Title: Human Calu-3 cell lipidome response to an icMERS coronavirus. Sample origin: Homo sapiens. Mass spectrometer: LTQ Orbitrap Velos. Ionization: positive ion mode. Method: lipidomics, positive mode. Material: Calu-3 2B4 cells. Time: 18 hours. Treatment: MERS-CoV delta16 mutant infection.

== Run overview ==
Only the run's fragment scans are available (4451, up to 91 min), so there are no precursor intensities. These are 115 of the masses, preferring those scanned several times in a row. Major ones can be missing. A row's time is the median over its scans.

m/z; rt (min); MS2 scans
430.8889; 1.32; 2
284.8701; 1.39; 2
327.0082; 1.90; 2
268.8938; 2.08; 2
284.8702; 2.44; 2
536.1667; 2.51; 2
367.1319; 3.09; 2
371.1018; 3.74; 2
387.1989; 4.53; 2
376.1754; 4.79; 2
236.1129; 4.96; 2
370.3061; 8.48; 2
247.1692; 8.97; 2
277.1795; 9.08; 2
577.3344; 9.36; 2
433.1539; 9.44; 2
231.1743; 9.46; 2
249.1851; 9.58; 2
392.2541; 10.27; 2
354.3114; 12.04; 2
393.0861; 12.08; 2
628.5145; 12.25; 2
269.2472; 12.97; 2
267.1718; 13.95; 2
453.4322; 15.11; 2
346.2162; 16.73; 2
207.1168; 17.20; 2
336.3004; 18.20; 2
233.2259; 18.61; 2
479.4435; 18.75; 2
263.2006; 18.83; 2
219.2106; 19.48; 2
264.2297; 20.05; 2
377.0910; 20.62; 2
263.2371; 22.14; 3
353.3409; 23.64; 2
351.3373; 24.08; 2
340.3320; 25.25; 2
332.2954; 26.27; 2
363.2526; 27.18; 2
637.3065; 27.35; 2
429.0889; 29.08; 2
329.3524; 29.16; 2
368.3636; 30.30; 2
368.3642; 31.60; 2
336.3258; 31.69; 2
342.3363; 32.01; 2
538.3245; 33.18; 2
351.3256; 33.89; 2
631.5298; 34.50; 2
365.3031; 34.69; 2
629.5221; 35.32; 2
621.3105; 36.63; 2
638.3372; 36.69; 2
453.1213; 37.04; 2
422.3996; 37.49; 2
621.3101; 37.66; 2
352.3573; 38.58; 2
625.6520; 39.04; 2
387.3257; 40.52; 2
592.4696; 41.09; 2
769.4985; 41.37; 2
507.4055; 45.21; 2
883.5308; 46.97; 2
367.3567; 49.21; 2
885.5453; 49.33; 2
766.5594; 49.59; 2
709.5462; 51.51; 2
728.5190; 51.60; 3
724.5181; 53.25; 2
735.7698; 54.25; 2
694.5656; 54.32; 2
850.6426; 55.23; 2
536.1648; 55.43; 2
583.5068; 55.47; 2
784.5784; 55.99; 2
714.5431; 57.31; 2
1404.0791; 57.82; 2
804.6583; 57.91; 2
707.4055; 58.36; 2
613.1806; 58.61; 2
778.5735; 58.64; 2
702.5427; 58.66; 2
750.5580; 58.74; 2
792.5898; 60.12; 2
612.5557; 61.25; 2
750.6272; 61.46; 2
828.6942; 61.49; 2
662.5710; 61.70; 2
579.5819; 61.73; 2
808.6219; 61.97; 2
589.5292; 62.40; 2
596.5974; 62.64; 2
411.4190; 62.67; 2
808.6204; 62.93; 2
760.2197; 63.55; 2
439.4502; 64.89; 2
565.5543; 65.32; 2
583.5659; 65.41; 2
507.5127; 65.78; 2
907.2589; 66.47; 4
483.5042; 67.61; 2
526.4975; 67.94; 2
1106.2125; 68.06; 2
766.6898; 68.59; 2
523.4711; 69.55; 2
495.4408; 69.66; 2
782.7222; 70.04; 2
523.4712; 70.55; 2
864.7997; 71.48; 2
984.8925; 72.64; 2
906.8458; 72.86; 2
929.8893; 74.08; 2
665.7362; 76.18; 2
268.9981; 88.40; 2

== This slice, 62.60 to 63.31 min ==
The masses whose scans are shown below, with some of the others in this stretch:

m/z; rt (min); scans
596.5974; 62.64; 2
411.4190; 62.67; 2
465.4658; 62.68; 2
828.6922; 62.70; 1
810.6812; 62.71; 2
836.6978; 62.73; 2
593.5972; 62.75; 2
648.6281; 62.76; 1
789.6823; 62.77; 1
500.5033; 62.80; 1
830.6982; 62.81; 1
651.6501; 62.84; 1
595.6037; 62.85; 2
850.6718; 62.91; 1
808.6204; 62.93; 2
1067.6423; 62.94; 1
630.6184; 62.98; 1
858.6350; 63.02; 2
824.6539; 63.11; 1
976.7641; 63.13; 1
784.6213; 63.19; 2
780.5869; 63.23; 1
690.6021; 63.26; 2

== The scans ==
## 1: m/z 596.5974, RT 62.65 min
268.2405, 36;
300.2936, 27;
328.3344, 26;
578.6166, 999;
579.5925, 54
Best ion formula, uncertain: C38H78NO3+. Much of the strong signal is not assigned to this ion.

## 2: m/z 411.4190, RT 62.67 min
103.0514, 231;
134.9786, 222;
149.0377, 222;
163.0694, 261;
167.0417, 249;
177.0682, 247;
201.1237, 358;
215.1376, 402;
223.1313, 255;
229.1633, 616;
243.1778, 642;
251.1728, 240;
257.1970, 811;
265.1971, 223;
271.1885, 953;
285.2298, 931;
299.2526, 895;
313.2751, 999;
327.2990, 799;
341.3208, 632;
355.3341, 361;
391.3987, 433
Best ion formula, uncertain: C27H55O2+. A better scan would help confirm this. Much of the strong signal is not assigned to this ion.

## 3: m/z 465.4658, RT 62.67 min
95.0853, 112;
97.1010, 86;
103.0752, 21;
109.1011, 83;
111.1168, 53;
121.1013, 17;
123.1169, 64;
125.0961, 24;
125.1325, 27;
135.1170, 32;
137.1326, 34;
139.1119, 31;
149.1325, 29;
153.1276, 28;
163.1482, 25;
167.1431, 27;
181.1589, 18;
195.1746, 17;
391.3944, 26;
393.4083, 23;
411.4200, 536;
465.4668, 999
Best ion formula, uncertain: C31H61O2+. This ion alone may not settle the call.
Peak formulas, by exact mass:
m/z 465.4668 C31H61O2+ (precursor)
m/z 411.4200 C27H55O2+ loss of C4H6
m/z 393.4083 C27H53O+ loss of C4H8O
m/z 391.3944 C27H51O+ loss of C4H10O
m/z 167.1431 C11H19O+
m/z 163.1482 C12H19+
m/z 153.1276 C10H17O+
m/z 149.1325 C11H17+
m/z 139.1119 C9H15O+
m/z 137.1326 C10H17+
m/z 135.1170 C10H15+
m/z 125.1325 C9H17+
m/z 125.0961 C8H13O+
m/z 123.1169 C9H15+
m/z 111.1168 C8H15+
m/z 109.1011 C8H13+
m/z 97.1010 C7H13+
m/z 95.0853 C7H11+

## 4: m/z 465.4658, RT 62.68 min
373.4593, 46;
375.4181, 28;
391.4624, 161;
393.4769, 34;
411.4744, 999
Best ion formula, uncertain: C31H61O2+. This ion alone may not settle the call. Much of the strong signal is not assigned to this ion.

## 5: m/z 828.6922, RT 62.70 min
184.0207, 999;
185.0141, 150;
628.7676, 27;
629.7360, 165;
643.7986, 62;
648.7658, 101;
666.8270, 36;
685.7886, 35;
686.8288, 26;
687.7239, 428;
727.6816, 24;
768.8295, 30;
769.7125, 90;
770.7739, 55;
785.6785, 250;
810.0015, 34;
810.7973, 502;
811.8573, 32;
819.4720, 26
Tentatively the lipid HexCer 42:0;O4 (C48H95NO10, [M+H-H2O]+). A better scan would help confirm this.

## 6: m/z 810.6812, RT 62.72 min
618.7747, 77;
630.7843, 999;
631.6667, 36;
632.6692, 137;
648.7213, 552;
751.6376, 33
The ion is C48H92NO8+. A better scan would help confirm this. Much of the strong signal is not assigned to this ion.

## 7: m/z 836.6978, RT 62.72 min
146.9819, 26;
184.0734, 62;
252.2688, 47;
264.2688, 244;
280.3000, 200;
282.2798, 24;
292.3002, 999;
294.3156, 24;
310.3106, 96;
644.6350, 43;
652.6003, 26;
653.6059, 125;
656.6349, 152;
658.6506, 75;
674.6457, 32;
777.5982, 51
Tentatively the lipid HexCer 44:3;O2 (C50H93NO8, [M+H]+).
Peak formulas, by exact mass:
m/z 658.6506 C44H84NO2+
m/z 656.6349 C44H82NO2+
m/z 653.6059 C41H81O5+
m/z 644.6350 C43H82NO2+
m/z 310.3106 C20H40NO+
m/z 292.3002 C20H38N+
m/z 280.3000 C19H38N+
m/z 264.2688 C18H34N+
m/z 252.2688 C17H34N+

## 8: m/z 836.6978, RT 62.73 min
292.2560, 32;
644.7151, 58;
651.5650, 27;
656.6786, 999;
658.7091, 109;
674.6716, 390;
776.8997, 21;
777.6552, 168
The ion is C50H94NO8+. A better scan would help confirm this.

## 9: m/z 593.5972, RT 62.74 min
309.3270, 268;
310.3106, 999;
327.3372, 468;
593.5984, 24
Likely CCCCCCCCCCCCCCCCCC(=O)NCCNC(=O)CCCCCCCCCCCCCCCCC or a close isomer (C38H76N2O2, [M+H]+). Class: Fatty Acyls.
Peak formulas, by exact mass:
m/z 593.5984 C38H77N2O2+ (precursor)
m/z 327.3372 C20H43N2O+
m/z 310.3106 C20H40NO+
m/z 309.3270 C20H41N2+

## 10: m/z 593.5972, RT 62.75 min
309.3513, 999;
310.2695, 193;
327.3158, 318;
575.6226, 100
Likely CCCCCCCCCCCCCCCCCC(=O)NCCNC(=O)CCCCCCCCCCCCCCCCC or a close isomer (C38H76N2O2, [M+H]+). Class: Fatty Acyls. A better scan would help confirm this.
Peak formulas, by exact mass:
m/z 309.3513 C22H45+

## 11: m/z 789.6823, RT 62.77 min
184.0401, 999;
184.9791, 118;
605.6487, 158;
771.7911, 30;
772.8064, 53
Best ion formula, uncertain: C45H94N2O6P+. This ion alone may not settle the call.

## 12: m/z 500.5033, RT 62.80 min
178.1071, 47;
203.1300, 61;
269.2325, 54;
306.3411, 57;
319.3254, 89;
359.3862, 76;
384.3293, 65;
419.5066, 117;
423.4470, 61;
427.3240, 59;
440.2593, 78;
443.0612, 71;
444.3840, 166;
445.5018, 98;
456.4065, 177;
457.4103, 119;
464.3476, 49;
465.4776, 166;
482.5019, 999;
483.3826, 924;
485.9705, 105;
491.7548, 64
Best ion formula, uncertain: C31H66NO3+. A better scan would help confirm this. Much of the strong signal is not assigned to this ion.

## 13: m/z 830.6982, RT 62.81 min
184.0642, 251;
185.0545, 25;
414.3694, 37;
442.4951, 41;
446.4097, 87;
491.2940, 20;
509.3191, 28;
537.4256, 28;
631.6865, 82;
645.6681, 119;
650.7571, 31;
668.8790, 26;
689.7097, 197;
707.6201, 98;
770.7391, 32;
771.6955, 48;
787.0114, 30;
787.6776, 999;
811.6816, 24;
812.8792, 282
Best ion formula, uncertain: C48H97NO7P+. A better scan would help confirm this.

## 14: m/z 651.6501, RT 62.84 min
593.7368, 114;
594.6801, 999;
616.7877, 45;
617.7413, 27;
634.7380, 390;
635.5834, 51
Likely inorganic or metal-containing ion.

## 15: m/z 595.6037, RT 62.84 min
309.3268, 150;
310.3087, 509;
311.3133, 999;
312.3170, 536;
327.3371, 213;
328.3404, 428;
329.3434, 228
Best ion formula, uncertain: C38H77N2O2+. What was isolated is the M+2 isotope of that ion.

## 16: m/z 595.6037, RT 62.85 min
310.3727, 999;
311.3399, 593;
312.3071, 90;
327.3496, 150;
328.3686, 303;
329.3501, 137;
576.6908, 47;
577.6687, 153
Best ion formula, uncertain: C38H77N2O2+. What was isolated is the M+2 isotope of that ion.

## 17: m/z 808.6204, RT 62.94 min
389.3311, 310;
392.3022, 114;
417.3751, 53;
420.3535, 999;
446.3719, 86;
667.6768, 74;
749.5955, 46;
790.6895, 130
Best ion formula, uncertain: C47H87NO7P+. A better scan would help confirm this.

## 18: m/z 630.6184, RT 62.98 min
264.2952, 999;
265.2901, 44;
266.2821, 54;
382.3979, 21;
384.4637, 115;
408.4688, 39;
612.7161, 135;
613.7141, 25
Best ion formula, uncertain: C42H80NO2+. A better scan would help confirm this.

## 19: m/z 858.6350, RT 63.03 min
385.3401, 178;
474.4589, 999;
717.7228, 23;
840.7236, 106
The ion is C51H89NO7P+. A better scan would help confirm this.

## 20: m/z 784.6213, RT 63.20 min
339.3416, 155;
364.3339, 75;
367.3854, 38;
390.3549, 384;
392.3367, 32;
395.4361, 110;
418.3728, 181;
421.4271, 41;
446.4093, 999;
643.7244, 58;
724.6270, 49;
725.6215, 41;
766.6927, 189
Best ion formula, uncertain: C45H87NO7P+.

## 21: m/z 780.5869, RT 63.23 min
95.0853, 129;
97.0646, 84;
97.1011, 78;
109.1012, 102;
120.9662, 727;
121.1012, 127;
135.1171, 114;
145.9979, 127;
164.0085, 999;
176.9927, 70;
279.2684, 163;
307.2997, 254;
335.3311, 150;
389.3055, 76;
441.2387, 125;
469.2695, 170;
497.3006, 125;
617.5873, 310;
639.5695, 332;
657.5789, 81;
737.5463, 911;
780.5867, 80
Losses from the precursor: C2H8NO4P to 639.5695. Fragments with one fitting formula: 135.1171 C10H15+, 121.1012 C9H13+, 109.1012 C8H13+, 97.1011 C7H13+, 97.0646 C6H9O+, 95.0853 C7H11+.

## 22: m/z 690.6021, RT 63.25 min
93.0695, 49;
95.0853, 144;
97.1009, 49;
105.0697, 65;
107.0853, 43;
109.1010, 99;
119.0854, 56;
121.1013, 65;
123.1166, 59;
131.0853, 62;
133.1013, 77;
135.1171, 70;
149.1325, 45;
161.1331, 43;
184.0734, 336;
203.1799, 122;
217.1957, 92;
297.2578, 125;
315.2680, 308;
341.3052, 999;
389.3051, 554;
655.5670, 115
The fragments point to diacylglycerol: DG 18:0_22:4, C43H76O5, [M+NH4]+.
Peak formulas, by exact mass:
m/z 655.5670 C43H75O4+ loss of H2O + NH3
m/z 389.3051 C25H41O3+
m/z 341.3052 C21H41O3+
m/z 315.2680 C22H35O+
m/z 297.2578 C22H33+
m/z 217.1957 C16H25+
m/z 203.1799 C15H23+
m/z 161.1331 C12H17+
m/z 149.1325 C11H17+
m/z 135.1171 C10H15+
m/z 133.1013 C10H13+
m/z 131.0853 C10H11+
m/z 123.1166 C9H15+
m/z 121.1013 C9H13+
m/z 119.0854 C9H11+
m/z 109.1010 C8H13+
m/z 107.0853 C8H11+
m/z 105.0697 C8H9+
m/z 97.1009 C7H13+
m/z 95.0853 C7H11+
m/z 93.0695 C7H9+

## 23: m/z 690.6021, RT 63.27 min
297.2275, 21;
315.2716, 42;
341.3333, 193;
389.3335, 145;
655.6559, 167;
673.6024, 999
Tentatively the lipid Cer 43:4;O4 (C43H79NO5, [M+H]+).
Peak formulas, by exact mass:
m/z 673.6024 C43H79NO4+•

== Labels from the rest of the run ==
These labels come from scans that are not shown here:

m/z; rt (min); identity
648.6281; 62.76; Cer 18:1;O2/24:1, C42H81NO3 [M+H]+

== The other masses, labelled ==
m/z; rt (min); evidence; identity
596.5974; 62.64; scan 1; tentatively C38H78NO3+ (the spectrum may be mixed)
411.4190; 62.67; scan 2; tentatively C27H55O2+ (the spectrum may be mixed)
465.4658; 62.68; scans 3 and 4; tentatively C31H61O2+
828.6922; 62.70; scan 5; tentatively HexCer 42:0;O4, C48H95NO10 [M+H-H2O]+
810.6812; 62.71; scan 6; probably C48H92NO8+ (the spectrum may be mixed)
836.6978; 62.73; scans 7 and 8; tentatively HexCer 44:3;O2, C50H93NO8 [M+H]+
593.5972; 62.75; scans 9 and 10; likely CCCCCCCCCCCCCCCCCC(=O)NCCNC(=O)CCCCCCCCCCCCCCCCC or an isomer, C38H76N2O2 [M+H]+, usually a lab contaminant
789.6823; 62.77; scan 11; tentatively C45H94N2O6P+
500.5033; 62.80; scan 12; tentatively C31H66NO3+ (the spectrum may be mixed)
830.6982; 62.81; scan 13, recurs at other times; tentatively C48H97NO7P+ (perhaps background, or a peak's tail)
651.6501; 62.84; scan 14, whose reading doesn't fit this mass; unknown
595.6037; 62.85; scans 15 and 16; perhaps an isotope peak of C38H77N2O2+
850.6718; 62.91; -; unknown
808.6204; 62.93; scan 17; tentatively C47H87NO7P+
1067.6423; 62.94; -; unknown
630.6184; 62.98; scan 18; tentatively C42H80NO2+
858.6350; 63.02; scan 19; probably C51H89NO7P+
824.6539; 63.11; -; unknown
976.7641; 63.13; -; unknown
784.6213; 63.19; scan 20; tentatively C45H87NO7P+
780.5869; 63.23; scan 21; unknown
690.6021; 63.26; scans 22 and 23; DG 18:0_22:4, C43H76O5 [M+NH4]+